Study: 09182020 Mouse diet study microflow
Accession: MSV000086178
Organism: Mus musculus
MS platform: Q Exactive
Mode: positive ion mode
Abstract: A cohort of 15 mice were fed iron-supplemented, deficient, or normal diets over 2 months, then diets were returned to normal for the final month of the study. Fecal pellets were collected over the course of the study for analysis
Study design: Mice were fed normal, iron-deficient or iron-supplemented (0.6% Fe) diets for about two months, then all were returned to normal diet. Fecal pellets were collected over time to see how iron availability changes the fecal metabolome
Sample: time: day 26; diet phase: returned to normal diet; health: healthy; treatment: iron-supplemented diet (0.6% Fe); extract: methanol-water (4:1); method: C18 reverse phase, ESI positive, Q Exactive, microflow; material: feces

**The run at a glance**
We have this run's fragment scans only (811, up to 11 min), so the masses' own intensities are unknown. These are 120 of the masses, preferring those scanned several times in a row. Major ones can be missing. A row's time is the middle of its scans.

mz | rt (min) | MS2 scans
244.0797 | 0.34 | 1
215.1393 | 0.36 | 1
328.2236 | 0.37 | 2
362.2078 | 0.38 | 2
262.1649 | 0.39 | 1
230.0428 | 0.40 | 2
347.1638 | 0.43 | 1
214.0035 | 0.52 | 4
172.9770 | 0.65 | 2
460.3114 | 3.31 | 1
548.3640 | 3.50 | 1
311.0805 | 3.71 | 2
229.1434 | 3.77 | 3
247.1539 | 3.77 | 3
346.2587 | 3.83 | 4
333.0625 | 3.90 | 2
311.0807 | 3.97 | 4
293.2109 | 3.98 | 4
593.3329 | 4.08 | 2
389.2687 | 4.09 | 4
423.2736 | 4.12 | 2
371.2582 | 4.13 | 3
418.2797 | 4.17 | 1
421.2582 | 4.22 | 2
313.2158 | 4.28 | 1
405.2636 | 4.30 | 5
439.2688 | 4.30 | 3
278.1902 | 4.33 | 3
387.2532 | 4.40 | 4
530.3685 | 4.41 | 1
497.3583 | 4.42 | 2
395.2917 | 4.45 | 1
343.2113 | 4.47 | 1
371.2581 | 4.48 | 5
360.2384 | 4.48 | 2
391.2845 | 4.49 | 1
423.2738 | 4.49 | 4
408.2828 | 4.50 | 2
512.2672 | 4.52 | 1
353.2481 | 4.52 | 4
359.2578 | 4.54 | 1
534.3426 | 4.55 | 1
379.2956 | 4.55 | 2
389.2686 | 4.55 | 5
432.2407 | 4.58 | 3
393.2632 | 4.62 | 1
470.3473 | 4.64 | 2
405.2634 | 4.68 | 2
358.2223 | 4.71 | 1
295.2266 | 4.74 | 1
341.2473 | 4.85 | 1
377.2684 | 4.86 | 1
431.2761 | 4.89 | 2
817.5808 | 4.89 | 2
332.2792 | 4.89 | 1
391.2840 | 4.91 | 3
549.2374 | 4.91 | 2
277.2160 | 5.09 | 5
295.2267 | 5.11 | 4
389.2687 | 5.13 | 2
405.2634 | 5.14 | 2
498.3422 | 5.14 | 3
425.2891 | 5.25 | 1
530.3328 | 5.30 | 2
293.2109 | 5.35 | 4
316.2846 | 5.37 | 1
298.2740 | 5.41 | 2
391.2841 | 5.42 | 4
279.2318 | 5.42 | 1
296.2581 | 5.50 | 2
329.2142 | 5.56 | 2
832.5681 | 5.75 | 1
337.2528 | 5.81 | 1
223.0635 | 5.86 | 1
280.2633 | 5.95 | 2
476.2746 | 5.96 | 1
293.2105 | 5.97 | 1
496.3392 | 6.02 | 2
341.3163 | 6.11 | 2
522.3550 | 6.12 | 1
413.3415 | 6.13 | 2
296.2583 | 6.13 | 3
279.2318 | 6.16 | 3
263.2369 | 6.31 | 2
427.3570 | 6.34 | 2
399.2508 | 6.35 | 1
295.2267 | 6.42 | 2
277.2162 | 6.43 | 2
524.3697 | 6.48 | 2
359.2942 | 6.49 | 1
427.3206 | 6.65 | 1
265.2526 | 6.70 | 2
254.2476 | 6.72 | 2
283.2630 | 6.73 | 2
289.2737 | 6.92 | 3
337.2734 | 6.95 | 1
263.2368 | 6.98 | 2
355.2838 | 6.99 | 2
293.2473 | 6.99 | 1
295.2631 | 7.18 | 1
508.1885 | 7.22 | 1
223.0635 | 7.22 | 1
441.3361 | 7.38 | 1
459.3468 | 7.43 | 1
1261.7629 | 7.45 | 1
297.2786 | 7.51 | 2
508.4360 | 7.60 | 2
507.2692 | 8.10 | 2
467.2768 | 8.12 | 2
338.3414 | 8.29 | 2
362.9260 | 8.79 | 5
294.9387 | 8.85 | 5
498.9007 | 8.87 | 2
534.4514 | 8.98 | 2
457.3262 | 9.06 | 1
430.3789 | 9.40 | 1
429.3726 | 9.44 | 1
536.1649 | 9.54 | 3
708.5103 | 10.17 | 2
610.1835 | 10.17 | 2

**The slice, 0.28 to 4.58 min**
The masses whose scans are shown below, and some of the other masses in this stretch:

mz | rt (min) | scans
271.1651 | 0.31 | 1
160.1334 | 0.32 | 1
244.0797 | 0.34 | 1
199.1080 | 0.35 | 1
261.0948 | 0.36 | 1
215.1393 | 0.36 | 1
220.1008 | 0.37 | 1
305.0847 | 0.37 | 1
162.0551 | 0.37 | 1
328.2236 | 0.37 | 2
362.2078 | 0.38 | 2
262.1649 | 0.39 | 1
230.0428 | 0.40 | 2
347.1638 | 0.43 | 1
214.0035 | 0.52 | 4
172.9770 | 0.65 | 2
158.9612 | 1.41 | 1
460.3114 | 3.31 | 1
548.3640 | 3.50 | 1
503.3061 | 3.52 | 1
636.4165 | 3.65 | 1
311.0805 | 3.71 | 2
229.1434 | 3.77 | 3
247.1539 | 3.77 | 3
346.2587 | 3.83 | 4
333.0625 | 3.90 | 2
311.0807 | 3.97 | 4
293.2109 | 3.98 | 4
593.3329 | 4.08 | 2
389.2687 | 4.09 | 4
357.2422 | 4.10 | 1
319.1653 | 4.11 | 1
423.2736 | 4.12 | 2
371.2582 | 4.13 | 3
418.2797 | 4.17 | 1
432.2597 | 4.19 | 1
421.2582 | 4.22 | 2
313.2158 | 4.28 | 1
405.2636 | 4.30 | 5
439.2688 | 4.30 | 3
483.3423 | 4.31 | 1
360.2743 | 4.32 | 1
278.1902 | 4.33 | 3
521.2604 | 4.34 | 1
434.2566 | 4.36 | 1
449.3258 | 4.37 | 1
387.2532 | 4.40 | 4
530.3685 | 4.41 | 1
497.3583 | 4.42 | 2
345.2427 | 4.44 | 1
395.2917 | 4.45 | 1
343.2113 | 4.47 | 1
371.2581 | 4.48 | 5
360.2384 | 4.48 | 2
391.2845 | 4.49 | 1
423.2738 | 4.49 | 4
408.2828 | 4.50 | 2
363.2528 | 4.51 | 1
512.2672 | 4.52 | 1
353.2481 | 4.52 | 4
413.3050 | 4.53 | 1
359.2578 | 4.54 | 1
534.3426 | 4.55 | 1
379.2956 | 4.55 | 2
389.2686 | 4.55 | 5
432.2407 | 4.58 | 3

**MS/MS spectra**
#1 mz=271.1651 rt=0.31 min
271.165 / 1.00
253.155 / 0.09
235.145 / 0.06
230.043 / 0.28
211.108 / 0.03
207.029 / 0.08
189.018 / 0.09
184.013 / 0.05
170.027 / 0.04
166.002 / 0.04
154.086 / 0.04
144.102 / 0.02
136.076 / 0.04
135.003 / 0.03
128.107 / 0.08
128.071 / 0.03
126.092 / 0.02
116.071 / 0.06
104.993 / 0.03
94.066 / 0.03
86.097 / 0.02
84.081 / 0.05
Precursor loses H2O to 253.155, 2 H2O to 235.145. Low-mass fragments fit 154.086 C8H12NO2+, 144.102 C7H14NO2+, 136.076 C8H10NO+, 128.107 C7H14NO+, 128.071 C6H10NO2+, 126.092 C7H12NO+, 116.071 C5H10NO2+, 94.066 C6H8N+, 86.097 C5H12N+, 84.081 C5H10N+. Often a marker: 84.081 (lysine or pipecolate immonium); isomers are possible.

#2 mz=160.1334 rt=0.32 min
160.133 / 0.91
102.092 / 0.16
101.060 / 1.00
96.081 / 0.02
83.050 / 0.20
C8H18NO2+; most likely C8H18NO2 as [M]+. No structure assigned. (p = 0.71).
Possible structures for C8H18NO2 [M]+ (probability):
  (2-hydroxy-4-oxopentyl)-trimethylazanium, CC(=O)CC(O)C[N+](C)(C)C: 46%
  other: 54%
Assigned peaks:
  160.133 = C8H18NO2+ precursor
  102.092 = C5H12NO+ loss of C3H6O
  101.060 = C5H9O2+ loss of C3H9N
  83.050 = C5H7O+

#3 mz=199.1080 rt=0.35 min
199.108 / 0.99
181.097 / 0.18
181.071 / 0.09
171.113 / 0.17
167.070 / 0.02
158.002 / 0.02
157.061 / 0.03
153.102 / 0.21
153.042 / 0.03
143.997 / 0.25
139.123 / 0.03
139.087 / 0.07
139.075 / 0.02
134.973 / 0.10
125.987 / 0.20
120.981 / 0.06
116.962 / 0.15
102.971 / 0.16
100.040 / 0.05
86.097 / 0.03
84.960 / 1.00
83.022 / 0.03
Ion formula probably C9H15N2O3+. This spectrum alone may not be enough to confirm it. Much of the strong signal is not assigned to this ion.

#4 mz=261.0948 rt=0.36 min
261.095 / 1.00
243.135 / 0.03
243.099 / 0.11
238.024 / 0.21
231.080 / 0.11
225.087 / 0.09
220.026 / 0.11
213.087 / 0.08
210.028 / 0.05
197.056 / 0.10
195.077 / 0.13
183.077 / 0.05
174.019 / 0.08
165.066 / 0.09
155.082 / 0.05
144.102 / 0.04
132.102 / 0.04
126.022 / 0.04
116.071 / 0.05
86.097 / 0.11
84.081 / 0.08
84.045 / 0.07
Low-mass fragments fit 155.082 C7H11N2O2+, 116.071 C5H10NO2+, 86.097 C5H12N+, 84.081 C5H10N+, 84.045 C4H6NO+. Often a marker: 86.097 (leucine or isoleucine immonium), 84.081 (lysine or pipecolate immonium), 84.045 (glutamate or glutamine fragment); isomers are possible.

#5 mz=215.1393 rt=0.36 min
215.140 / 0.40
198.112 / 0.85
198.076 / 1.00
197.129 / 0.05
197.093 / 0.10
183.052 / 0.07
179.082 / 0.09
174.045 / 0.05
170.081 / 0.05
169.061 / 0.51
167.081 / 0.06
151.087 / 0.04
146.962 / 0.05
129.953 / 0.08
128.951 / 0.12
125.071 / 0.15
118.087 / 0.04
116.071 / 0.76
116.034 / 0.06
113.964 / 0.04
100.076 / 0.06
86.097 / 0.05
Composition C10H19N2O3+; not identified further. This scan alone may not settle the call. (p = 0.98).
Assigned peaks:
  215.140 = C10H19N2O3+ precursor
  198.112 = C10H16NO3+ loss of NH3
  197.129 = C10H17N2O2+ loss of H2O
  170.081 = C8H12NO3+ loss of C2H7N
  167.081 = C8H11N2O2+
  125.071 = C6H9N2O+ loss of C4H10O2
  118.087 = C5H12NO2+ loss of C5H7NO
  116.071 = C5H10NO2+ loss of C5H9NO
  116.034 = C4H6NO3+ loss of C6H13N
  100.076 = C5H10NO+
  86.097 = C5H12N+

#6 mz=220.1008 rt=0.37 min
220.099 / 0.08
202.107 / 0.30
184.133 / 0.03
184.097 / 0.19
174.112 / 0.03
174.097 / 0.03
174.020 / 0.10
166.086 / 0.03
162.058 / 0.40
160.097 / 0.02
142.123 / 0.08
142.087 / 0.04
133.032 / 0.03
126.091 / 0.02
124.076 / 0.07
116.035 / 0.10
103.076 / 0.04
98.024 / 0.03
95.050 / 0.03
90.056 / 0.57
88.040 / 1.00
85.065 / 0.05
C9H18NO3S+; most likely C9H17NO3S as [M+H]+. No structure assigned. (p = 0.80).
Possible structures for C9H17NO3S [M+H]+ (probability):
  CSCCC(NCCC(C)=O)C(=O)O (in silico): 17%
  CC(=O)CC(C)NC(CCS)C(=O)O: 13%
  other: 70%
Assigned peaks:
  220.099 = C9H18NO3S+ precursor
  184.097 = C9H14NO3+
  162.058 = C6H12NO2S+ loss of C3H6O
  142.123 = C8H16NO+ loss of CH2O2S
  142.087 = C7H12NO2+ loss of C2H6OS
  124.076 = C7H10NO+
  116.035 = C4H6NO3+
  90.056 = C3H8NO2+
  88.040 = C3H6NO2+
  85.065 = C5H9O+

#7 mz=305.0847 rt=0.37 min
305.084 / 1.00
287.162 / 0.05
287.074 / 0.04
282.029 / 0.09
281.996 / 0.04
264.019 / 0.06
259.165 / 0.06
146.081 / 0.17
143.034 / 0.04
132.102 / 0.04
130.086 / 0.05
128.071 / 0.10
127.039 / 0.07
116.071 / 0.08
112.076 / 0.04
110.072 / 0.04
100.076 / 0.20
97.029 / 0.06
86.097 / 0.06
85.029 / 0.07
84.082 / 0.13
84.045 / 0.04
Low-mass fragments fit 146.081 C6H12NO3+, 130.086 C6H12NO2+, 128.071 C6H10NO2+, 127.039 C6H7O3+, 116.071 C5H10NO2+, 112.076 C6H10NO+, 110.072 C5H8N3+, 100.076 C5H10NO+, 97.029 C5H5O2+, 86.097 C5H12N+, 85.029 C4H5O2+, 84.082 C5H10N+, 84.045 C4H6NO+. Often a marker: 110.072 (histidine immonium), 86.097 (leucine or isoleucine immonium), 84.082 (lysine or pipecolate immonium); isomers are possible.

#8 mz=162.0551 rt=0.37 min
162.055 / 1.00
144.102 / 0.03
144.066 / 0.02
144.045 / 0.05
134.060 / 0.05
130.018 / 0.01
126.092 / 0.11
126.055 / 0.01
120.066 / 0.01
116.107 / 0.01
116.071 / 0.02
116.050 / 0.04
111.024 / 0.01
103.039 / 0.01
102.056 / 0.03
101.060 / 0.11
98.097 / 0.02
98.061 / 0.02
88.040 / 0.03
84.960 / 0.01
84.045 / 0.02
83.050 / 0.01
C9H8NO2+; most likely C9H7NO2 as [M+H]+. No structure assigned.

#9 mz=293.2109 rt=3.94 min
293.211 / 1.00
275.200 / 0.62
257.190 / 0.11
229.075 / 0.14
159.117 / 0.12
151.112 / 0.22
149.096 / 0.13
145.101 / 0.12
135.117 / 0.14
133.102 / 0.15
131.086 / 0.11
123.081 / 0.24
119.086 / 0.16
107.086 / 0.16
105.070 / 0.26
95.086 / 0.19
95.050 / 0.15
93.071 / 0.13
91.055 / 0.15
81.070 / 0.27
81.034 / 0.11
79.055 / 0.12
Composition C18H29O3+; not identified further. (p = 1.00).
Assigned peaks:
  293.211 = C18H29O3+ precursor
  275.200 = C18H27O2+ loss of H2O
  257.190 = C18H25O+ loss of 2 H2O
  159.117 = C12H15+
  151.112 = C10H15O+
  149.096 = C10H13O+
  145.101 = C11H13+
  133.102 = C10H13+
  131.086 = C10H11+
  123.081 = C8H11O+
  119.086 = C9H11+
  107.086 = C8H11+
  105.070 = C8H9+
  95.086 = C7H11+
  95.050 = C6H7O+
  93.071 = C7H9+
  91.055 = C7H7+
  81.070 = C6H9+
  81.034 = C5H5O+
  79.055 = C6H7+

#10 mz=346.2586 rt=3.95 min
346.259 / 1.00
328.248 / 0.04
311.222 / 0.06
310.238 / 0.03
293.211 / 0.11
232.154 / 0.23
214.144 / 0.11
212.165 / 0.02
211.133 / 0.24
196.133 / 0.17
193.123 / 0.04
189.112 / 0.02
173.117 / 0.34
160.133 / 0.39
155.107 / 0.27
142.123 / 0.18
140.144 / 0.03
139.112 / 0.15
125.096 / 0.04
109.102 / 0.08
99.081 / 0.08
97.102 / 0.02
C18H36NO5+; most likely C18H35NO5 as [M+H]+. No structure assigned. (p = 0.89).
Assigned peaks:
  346.259 = C18H36NO5+ precursor
  328.248 = C18H34NO4+ loss of H2O
  311.222 = C18H31O4+ loss of H2O + NH3
  310.238 = C18H32NO3+ loss of 2 H2O
  293.211 = C18H29O3+ loss of 2 H2O + NH3
  232.154 = C11H22NO4+
  214.144 = C11H20NO3+
  212.165 = C12H22NO2+
  189.112 = C9H17O4+
  173.117 = C9H17O3+
  160.133 = C8H18NO2+
  155.107 = C9H15O2+
  142.123 = C8H16NO+
  140.144 = C9H18N+
  139.112 = C9H15O+
  125.096 = C8H13O+
  109.102 = C8H13+
  99.081 = C6H11O+
  97.102 = C7H13+

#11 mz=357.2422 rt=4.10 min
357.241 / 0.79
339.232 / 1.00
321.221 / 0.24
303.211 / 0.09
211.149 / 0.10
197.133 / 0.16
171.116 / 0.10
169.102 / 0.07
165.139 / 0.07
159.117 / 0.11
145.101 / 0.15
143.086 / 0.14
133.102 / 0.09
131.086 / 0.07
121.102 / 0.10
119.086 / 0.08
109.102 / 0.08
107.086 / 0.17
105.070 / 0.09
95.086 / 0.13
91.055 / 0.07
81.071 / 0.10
Composition C23H33O3+; not identified further. (p = 1.00).
Possible structures for C23H36O5 [M+H-2H2O]+ (probability):
  CC(CC(=O)O)C1CCC2C3C(=O)CC4CC(O)CCC4(C)C3CC(O)C12C: 34%
  CC(CCC(=O)O)C1CCC2C3C(O)CC4CC(O)CCC4(C)C3CC3OC312: 14%
  other: 52%
Assigned peaks:
  357.241 = C23H33O3+ precursor
  339.232 = C23H31O2+ loss of H2O
  321.221 = C23H29O+ loss of 2 H2O
  303.211 = C23H27+ loss of 3 H2O
  211.149 = C16H19+
  197.133 = C15H17+
  171.116 = C13H15+
  169.102 = C13H13+
  159.117 = C12H15+
  145.101 = C11H13+
  143.086 = C11H11+
  133.102 = C10H13+
  131.086 = C10H11+
  119.086 = C9H11+
  109.102 = C8H13+
  107.086 = C8H11+
  105.070 = C8H9+
  95.086 = C7H11+
  91.055 = C7H7+
  81.071 = C6H9+

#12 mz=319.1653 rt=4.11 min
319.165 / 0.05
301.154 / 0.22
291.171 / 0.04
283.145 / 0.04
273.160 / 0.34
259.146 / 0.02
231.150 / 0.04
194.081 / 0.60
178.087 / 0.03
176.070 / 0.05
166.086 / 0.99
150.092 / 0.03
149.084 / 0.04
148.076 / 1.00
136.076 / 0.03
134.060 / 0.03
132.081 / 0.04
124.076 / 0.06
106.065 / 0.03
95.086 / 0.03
C17H23N2O4+; most likely C17H22N2O4 as [M+H]+. No structure assigned. (p = 0.95).
Assigned peaks:
  319.165 = C17H23N2O4+ precursor
  301.154 = C17H21N2O3+ loss of H2O
  291.171 = C16H23N2O3+ loss of CO
  273.160 = C16H21N2O2+ loss of CH2O2
  194.081 = C10H12NO3+
  176.070 = C10H10NO2+
  166.086 = C9H12NO2+
  148.076 = C9H10NO+
  124.076 = C7H10NO+

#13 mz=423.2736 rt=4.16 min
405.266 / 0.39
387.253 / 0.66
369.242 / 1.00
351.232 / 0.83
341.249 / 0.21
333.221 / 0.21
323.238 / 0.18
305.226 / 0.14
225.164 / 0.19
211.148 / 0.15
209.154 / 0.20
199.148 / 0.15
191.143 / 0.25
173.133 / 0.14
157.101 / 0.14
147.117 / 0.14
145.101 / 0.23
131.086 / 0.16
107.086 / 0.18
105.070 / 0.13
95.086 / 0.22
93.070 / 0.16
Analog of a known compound (CC(CCC(=O)O)C1CCC2C3C(=O)C(O)C4CC(O)CCC4(C)C3CCC12C); mass difference +15.9949, +O. 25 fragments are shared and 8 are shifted. So [M+H]+ of C24H38O6. The scaffold is a hypothesis.
Assigned peaks:
  405.266 = C24H37O5+ loss of H2O
  387.253 = C24H35O4+ loss of 2 H2O
  369.242 = C24H33O3+ loss of 3 H2O
  351.232 = C24H31O2+
  341.249 = C23H33O2+
  333.221 = C24H29O+
  323.238 = C23H31O+
  225.164 = C17H21+
  211.148 = C16H19+
  199.148 = C15H19+
  173.133 = C13H17+
  157.101 = C12H13+
  147.117 = C11H15+
  145.101 = C11H13+
  131.086 = C10H11+
  107.086 = C8H11+
  105.070 = C8H9+
  95.086 = C7H11+
  93.070 = C7H9+

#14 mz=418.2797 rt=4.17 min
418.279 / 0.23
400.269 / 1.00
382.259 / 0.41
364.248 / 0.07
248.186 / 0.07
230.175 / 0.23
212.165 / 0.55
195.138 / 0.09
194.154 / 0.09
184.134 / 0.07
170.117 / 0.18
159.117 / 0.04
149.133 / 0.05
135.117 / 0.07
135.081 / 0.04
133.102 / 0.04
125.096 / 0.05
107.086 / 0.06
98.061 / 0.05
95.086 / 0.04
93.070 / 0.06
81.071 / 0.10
C21H40NO7+; most likely C21H39NO7 as [M+H]+. No structure assigned. (p = 0.96).
Assigned peaks:
  418.279 = C21H40NO7+ precursor
  400.269 = C21H38NO6+ loss of H2O
  382.259 = C21H36NO5+ loss of 2 H2O
  364.248 = C21H34NO4+ loss of 3 H2O
  248.186 = C12H26NO4+
  230.175 = C12H24NO3+
  212.165 = C12H22NO2+
  195.138 = C12H19O2+
  194.154 = C12H20NO+
  184.134 = C10H18NO2+
  170.117 = C9H16NO2+
  159.117 = C12H15+
  149.133 = C11H17+
  133.102 = C10H13+
  125.096 = C8H13O+
  107.086 = C8H11+
  98.061 = C5H8NO+
  93.070 = C7H9+
  81.071 = C6H9+

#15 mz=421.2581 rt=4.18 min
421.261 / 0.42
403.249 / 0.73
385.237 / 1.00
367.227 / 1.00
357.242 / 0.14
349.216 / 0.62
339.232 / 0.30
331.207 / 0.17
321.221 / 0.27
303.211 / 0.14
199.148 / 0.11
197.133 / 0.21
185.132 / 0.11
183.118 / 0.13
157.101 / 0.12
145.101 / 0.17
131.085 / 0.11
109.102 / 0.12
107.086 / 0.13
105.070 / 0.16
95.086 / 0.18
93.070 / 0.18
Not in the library, but it fragments like a known compound (CC(CCC(=O)O)C1CCC2C3C(=O)C(O)C4CC(O)CCC4(C)C3CCC12C) offset by +13.9793 = +O -H2. 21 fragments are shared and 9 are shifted. That gives C24H36O6 ([M+H]+). The link is tentative.
Assigned peaks:
  421.261 = C24H37O6+ precursor
  403.249 = C24H35O5+ loss of H2O
  385.237 = C24H33O4+ loss of 2 H2O
  367.227 = C24H31O3+ loss of 3 H2O
  349.216 = C24H29O2+
  339.232 = C23H31O2+
  331.207 = C24H27O+
  321.221 = C23H29O+
  199.148 = C15H19+
  197.133 = C15H17+
  185.132 = C14H17+
  183.118 = C14H15+
  157.101 = C12H13+
  145.101 = C11H13+
  131.085 = C10H11+
  109.102 = C8H13+
  107.086 = C8H11+
  105.070 = C8H9+
  95.086 = C7H11+
  93.070 = C7H9+

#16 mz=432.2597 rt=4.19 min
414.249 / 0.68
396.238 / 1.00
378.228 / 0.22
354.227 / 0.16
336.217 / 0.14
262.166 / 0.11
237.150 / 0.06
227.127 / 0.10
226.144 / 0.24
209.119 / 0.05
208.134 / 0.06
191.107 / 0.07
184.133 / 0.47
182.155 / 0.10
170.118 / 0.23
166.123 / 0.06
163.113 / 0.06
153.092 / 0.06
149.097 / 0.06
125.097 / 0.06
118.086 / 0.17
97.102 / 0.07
Formula C21H37NO8 ([M+H]+), rings plus double bonds: 4. No structure assigned.
Assigned peaks:
  414.249 = C21H36NO7+ loss of H2O
  396.238 = C21H34NO6+ loss of 2 H2O
  378.228 = C21H32NO5+ loss of 3 H2O
  354.227 = C19H32NO5+ loss of C2H6O3
  336.217 = C19H30NO4+
  262.166 = C12H24NO5+
  237.150 = C14H21O3+
  226.144 = C12H20NO3+
  209.119 = C12H17O3+
  208.134 = C12H18NO2+
  191.107 = C12H15O2+
  184.133 = C10H18NO2+
  182.155 = C11H20NO+
  170.118 = C9H16NO2+
  166.123 = C10H16NO+
  163.113 = C11H15O+
  153.092 = C9H13O2+
  149.097 = C10H13O+
  125.097 = C8H13O+
  118.086 = C5H12NO2+
  97.102 = C7H13+

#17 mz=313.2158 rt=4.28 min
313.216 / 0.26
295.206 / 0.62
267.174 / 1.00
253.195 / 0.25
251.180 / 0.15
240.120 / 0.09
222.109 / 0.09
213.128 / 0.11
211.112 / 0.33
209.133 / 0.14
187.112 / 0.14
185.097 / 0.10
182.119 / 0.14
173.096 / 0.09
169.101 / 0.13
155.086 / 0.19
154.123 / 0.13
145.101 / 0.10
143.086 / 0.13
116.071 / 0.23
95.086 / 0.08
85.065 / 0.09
Composition C21H29O2+; not identified further. (p = 1.00).
Assigned peaks:
  313.216 = C21H29O2+ precursor
  295.206 = C21H27O+ loss of H2O
  267.174 = C19H23O+ loss of C2H6O
  253.195 = C19H25+ loss of C2H4O2
  251.180 = C19H23+ loss of C2H6O2
  213.128 = C15H17O+
  211.112 = C15H15O+
  209.133 = C16H17+
  187.112 = C13H15O+
  185.097 = C13H13O+
  173.096 = C12H13O+
  169.101 = C13H13+
  155.086 = C12H11+
  145.101 = C11H13+
  143.086 = C11H11+
  95.086 = C7H11+
  85.065 = C5H9O+

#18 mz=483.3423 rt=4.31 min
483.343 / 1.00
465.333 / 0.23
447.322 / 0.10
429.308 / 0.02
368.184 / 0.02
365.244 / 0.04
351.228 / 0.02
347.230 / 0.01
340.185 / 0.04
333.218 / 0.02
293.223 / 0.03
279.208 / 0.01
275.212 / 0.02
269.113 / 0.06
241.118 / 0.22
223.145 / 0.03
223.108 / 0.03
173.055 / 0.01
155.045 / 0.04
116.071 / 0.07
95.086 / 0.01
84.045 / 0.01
Composition C26H47N2O6+; not identified further. (p = 0.94).
Possible structures for C26H46N2O6 [M+H]+ (probability):
  COC(C(=O)NC1CCCCN(CCC2CCCCC2)C1=O)C(O)C(O)C(O)C=CC(C)(C)C (in silico): 11%
  other: 89%
Assigned peaks:
  483.343 = C26H47N2O6+ precursor
  465.333 = C26H45N2O5+ loss of H2O
  447.322 = C26H43N2O4+ loss of 2 H2O
  365.244 = C20H33N2O4+
  351.228 = C19H31N2O4+
  293.223 = C17H29N2O2+
  279.208 = C16H27N2O2+
  275.212 = C17H27N2O+
  269.113 = C12H17N2O5+
  241.118 = C11H17N2O4+
  223.145 = C12H19N2O2+
  223.108 = C11H15N2O3+
  173.055 = C6H9N2O4+
  155.045 = C6H7N2O3+
  116.071 = C5H10NO2+
  95.086 = C7H11+
  84.045 = C4H6NO+

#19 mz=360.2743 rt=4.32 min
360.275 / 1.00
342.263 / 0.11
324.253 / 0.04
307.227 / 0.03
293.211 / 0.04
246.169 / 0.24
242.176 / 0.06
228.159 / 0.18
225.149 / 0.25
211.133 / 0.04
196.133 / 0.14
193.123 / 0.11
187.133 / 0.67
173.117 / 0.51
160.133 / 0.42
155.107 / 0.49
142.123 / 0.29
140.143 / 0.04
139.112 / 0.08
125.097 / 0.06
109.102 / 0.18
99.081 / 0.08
C19H38NO5+; most likely C19H37NO5 as [M+H]+. No structure assigned. (p = 0.88).
Assigned peaks:
  360.275 = C19H38NO5+ precursor
  324.253 = C19H34NO3+ loss of 2 H2O
  307.227 = C19H31O3+ loss of 2 H2O + NH3
  293.211 = C18H29O3+
  242.176 = C13H24NO3+
  228.159 = C12H22NO3+
  196.133 = C11H18NO2+
  193.123 = C12H17O2+
  187.133 = C10H19O3+
  173.117 = C9H17O3+
  160.133 = C8H18NO2+
  155.107 = C9H15O2+
  142.123 = C8H16NO+
  140.143 = C9H18N+
  139.112 = C9H15O+
  125.097 = C8H13O+
  109.102 = C8H13+
  99.081 = C6H11O+

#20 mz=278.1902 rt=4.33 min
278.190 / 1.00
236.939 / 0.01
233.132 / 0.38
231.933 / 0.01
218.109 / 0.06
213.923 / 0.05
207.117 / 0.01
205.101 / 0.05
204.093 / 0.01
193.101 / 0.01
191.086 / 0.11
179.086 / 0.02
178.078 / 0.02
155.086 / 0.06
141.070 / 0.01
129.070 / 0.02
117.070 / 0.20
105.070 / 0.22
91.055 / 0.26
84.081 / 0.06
Level 2: Amitriptyline | C20H23N | [M+H]+ | CN(C)CCC=C1c2ccccc2CCc2ccccc21.
Assigned peaks:
  278.190 = C20H24N+ precursor
  233.132 = C18H17+ loss of C2H7N
  218.109 = C17H14+•
  207.117 = C16H15+ (piece *C=C1c2ccccc2CCc2ccccc21)
  205.101 = C16H13+ (piece *C=C1c2ccccc2CCc2ccccc21)
  193.101 = C15H13+ loss of C5H11N
  191.086 = C15H11+ loss of C5H13N
  179.086 = C14H11+ loss of C6H13N
  155.086 = C12H11+
  141.070 = C11H9+
  129.070 = C10H9+
  117.070 = C9H9+
  105.070 = C8H9+
  91.055 = C7H7+ benzyl/tropylium
  84.081 = C5H10N+

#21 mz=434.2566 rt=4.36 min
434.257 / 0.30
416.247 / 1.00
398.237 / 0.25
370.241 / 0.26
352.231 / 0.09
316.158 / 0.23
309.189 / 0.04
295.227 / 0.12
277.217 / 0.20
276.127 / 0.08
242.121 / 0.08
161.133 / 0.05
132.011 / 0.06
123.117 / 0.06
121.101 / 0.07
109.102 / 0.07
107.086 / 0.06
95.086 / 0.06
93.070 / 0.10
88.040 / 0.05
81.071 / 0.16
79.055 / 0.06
C21H40NO6S+; most likely C21H39NO6S as [M+H]+. No structure assigned. (p = 0.89).
Assigned peaks:
  434.257 = C21H40NO6S+ precursor
  416.247 = C21H38NO5S+ loss of H2O
  398.237 = C21H36NO4S+ loss of 2 H2O
  370.241 = C20H36NO3S+ loss of CH2O2 + H2O
  352.231 = C20H34NO2S+
  316.158 = C15H26NO4S+
  309.189 = C18H29O2S+
  295.227 = C18H31O3+
  277.217 = C18H29O2+
  276.127 = C12H22NO4S+
  242.121 = C12H20NO2S+
  161.133 = C12H17+
  132.011 = C4H6NO2S+
  123.117 = C9H15+
  109.102 = C8H13+
  107.086 = C8H11+
  95.086 = C7H11+
  93.070 = C7H9+
  88.040 = C3H6NO2+
  81.071 = C6H9+
  79.055 = C6H7+

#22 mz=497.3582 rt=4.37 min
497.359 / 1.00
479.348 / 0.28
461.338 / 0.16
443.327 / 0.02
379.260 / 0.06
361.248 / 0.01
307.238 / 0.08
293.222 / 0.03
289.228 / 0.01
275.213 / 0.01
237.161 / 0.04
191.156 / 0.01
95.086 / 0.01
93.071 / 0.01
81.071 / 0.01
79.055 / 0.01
C27H49N2O6+; most likely C27H48N2O6 as [M+H]+. No structure assigned. (p = 0.70).
Assigned peaks:
  497.359 = C27H49N2O6+ precursor
  479.348 = C27H47N2O5+ loss of H2O
  461.338 = C27H45N2O4+ loss of 2 H2O
  443.327 = C27H43N2O3+ loss of 3 H2O
  379.260 = C21H35N2O4+
  307.238 = C18H31N2O2+
  289.228 = C18H29N2O+
  237.161 = C13H21N2O2+

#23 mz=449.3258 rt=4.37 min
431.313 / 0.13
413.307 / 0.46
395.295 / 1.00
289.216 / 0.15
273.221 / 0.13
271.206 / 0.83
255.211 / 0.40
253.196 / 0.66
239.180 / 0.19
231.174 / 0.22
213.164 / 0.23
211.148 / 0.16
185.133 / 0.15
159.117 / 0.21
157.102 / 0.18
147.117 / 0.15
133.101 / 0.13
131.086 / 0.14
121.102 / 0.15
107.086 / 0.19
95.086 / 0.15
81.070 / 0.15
Composition C27H45O5+; not identified further. (p = 1.00).
Assigned peaks:
  413.307 = C27H41O3+ loss of 2 H2O
  395.295 = C27H39O2+ loss of 3 H2O
  289.216 = C19H29O2+
  273.221 = C19H29O+
  271.206 = C19H27O+
  255.211 = C19H27+
  239.180 = C18H23+
  231.174 = C16H23O+
  213.164 = C16H21+
  211.148 = C16H19+
  185.133 = C14H17+
  159.117 = C12H15+
  157.102 = C12H13+
  147.117 = C11H15+
  133.101 = C10H13+
  131.086 = C10H11+
  107.086 = C8H11+
  95.086 = C7H11+
  81.070 = C6H9+

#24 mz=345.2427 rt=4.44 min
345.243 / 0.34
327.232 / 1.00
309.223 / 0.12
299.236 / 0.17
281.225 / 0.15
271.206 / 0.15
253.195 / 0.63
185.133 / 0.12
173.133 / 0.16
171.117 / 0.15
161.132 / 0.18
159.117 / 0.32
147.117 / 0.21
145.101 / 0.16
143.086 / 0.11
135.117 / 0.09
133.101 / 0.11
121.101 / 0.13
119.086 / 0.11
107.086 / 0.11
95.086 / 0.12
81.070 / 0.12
Level 3: related to the [M+H-H2O]+ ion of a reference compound, CC1(C(=O)O)CCCC2(C)C1CCC13CC(CCC21)C1(CO)OC31, with +C2H4 (+28.0313 Da). (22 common, 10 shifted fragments) That gives C22H33O3+. The formula is firmer than the structure.
Assigned peaks:
  345.243 = C22H33O3+ precursor
  327.232 = C22H31O2+ loss of H2O
  309.223 = C22H29O+ loss of 2 H2O
  271.206 = C19H27O+ loss of C3H6O2
  253.195 = C19H25+ loss of C3H8O3
  185.133 = C14H17+
  173.133 = C13H17+
  171.117 = C13H15+
  161.132 = C12H17+
  159.117 = C12H15+
  147.117 = C11H15+
  145.101 = C11H13+
  143.086 = C11H11+
  133.101 = C10H13+
  119.086 = C9H11+
  107.086 = C8H11+
  95.086 = C7H11+
  81.070 = C6H9+

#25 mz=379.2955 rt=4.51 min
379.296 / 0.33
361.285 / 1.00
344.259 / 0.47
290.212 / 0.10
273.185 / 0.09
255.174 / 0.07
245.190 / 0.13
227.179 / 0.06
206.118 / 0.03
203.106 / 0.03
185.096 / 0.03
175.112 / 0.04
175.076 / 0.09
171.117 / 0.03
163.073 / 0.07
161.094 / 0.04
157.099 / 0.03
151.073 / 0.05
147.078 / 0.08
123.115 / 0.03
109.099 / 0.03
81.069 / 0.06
C22H39N2O3+; most likely C22H38N2O3 as [M+H]+. No structure assigned. (p = 0.91).
Assigned peaks:
  379.296 = C22H39N2O3+ precursor
  361.285 = C22H37N2O2+ loss of H2O
  344.259 = C22H34NO2+ loss of H2O + NH3
  290.212 = C18H28NO2+ loss of C4H11NO
  245.190 = C17H25O+
  175.112 = C12H15O+
  175.076 = C11H11O2+

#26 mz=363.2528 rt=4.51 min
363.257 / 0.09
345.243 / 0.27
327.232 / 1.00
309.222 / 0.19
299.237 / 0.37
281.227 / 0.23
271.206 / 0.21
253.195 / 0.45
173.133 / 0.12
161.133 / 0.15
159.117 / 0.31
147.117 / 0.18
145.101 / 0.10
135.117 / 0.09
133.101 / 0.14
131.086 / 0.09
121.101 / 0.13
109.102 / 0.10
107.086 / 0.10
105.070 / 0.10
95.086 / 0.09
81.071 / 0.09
Level 3: related to the [M+H-H2O]+ ion of aphidicolin, CC1(CO)C(O)CCC2(C)C1CCC1CC3CC12CCC3(O)CO, with +C2H2O (+42.0106 Da). (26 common, 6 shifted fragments) That gives C22H35O4+. The link is tentative.
Assigned peaks:
  363.257 = C22H35O4+ precursor
  345.243 = C22H33O3+ loss of H2O
  327.232 = C22H31O2+ loss of 2 H2O
  309.222 = C22H29O+ loss of 3 H2O
  299.237 = C21H31O+ loss of CH2O2 + H2O
  173.133 = C13H17+
  161.133 = C12H17+
  159.117 = C12H15+
  147.117 = C11H15+
  145.101 = C11H13+
  133.101 = C10H13+
  131.086 = C10H11+
  109.102 = C8H13+
  107.086 = C8H11+
  105.070 = C8H9+
  95.086 = C7H11+
  81.071 = C6H9+

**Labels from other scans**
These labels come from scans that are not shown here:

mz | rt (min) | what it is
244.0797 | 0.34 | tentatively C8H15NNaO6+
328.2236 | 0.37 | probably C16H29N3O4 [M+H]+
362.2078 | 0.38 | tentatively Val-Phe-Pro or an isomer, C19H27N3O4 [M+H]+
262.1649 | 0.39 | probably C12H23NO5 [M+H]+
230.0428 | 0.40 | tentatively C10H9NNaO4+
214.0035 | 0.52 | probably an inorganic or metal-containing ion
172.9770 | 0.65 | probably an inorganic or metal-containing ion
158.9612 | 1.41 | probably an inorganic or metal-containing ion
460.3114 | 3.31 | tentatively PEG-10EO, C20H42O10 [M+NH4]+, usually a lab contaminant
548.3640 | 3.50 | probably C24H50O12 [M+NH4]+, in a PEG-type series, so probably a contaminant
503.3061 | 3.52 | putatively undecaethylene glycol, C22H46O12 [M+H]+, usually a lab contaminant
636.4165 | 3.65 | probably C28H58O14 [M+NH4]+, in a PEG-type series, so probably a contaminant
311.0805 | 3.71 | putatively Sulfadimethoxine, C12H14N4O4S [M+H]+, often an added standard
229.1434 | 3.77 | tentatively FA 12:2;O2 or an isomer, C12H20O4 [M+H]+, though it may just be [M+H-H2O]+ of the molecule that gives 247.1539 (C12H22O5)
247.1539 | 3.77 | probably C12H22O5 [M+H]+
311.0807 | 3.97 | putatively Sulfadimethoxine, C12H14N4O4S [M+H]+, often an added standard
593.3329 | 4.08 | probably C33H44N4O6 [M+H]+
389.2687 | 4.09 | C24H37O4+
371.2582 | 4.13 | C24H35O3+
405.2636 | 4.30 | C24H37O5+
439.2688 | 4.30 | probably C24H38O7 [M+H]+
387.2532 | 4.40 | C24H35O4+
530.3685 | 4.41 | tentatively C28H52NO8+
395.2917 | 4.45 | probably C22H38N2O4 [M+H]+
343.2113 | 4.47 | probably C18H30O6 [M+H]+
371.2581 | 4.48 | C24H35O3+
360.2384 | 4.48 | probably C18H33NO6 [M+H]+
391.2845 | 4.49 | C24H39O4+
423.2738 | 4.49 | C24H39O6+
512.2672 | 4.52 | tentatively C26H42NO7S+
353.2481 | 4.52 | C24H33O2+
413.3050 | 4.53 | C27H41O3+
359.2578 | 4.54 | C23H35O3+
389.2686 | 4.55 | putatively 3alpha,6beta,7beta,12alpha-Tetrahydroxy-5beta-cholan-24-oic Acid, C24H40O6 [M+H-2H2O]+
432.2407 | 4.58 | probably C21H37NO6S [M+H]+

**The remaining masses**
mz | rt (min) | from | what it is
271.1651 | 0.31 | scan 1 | unlabelled
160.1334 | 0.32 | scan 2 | probably C8H18NO2 [M]+
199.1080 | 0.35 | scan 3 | tentatively C9H15N2O3+ (the spectrum may be mixed)
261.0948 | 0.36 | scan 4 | unlabelled
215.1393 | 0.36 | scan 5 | probably C10H19N2O3+
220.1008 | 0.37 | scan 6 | probably C9H17NO3S [M+H]+
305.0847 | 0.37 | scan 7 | unlabelled
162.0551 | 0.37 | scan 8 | probably C9H7NO2 [M+H]+
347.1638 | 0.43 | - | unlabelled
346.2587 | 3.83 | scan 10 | probably C18H35NO5 [M+H]+
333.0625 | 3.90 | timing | probably [M+Na]+ of the molecule that gives 311.0807 (putatively Sulfadimethoxine), often an added standard
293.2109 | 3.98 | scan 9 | C18H29O3+
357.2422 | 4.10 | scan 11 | C23H33O3+
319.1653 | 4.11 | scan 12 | probably C17H22N2O4 [M+H]+
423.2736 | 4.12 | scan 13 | probably C24H38O6 [M+H]+
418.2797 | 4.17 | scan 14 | probably C21H39NO7 [M+H]+
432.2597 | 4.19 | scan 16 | probably C21H37NO8 [M+H]+
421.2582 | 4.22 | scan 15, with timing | probably [M+H-H2O]+ of the molecule that gives 439.2688 (C24H38O7)
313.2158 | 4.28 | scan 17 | C21H29O2+
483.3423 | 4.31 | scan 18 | C26H47N2O6+
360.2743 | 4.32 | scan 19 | probably C19H37NO5 [M+H]+
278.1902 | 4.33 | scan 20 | putatively Amitriptyline, C20H23N [M+H]+
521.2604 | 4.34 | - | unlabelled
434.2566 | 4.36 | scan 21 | probably C21H39NO6S [M+H]+
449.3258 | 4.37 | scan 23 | C27H45O5+
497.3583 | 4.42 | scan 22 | probably C27H48N2O6 [M+H]+
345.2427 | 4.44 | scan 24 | C22H33O3+
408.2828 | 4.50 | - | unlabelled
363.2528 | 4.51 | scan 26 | C22H35O4+
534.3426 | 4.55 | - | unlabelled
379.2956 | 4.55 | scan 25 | probably C22H38N2O3 [M+H]+

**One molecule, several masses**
- At 3.97 min, 2 masses probably come from one molecule, putatively Sulfadimethoxine (C12H14N4O4S), often an added standard: 311.0807 [M+H]+ and 333.0625 [M+Na]+.
- At 4.30 min, 2 masses probably come from one molecule, C24H38O7: 439.2688 [M+H]+ and 421.2582 [M+H-H2O]+.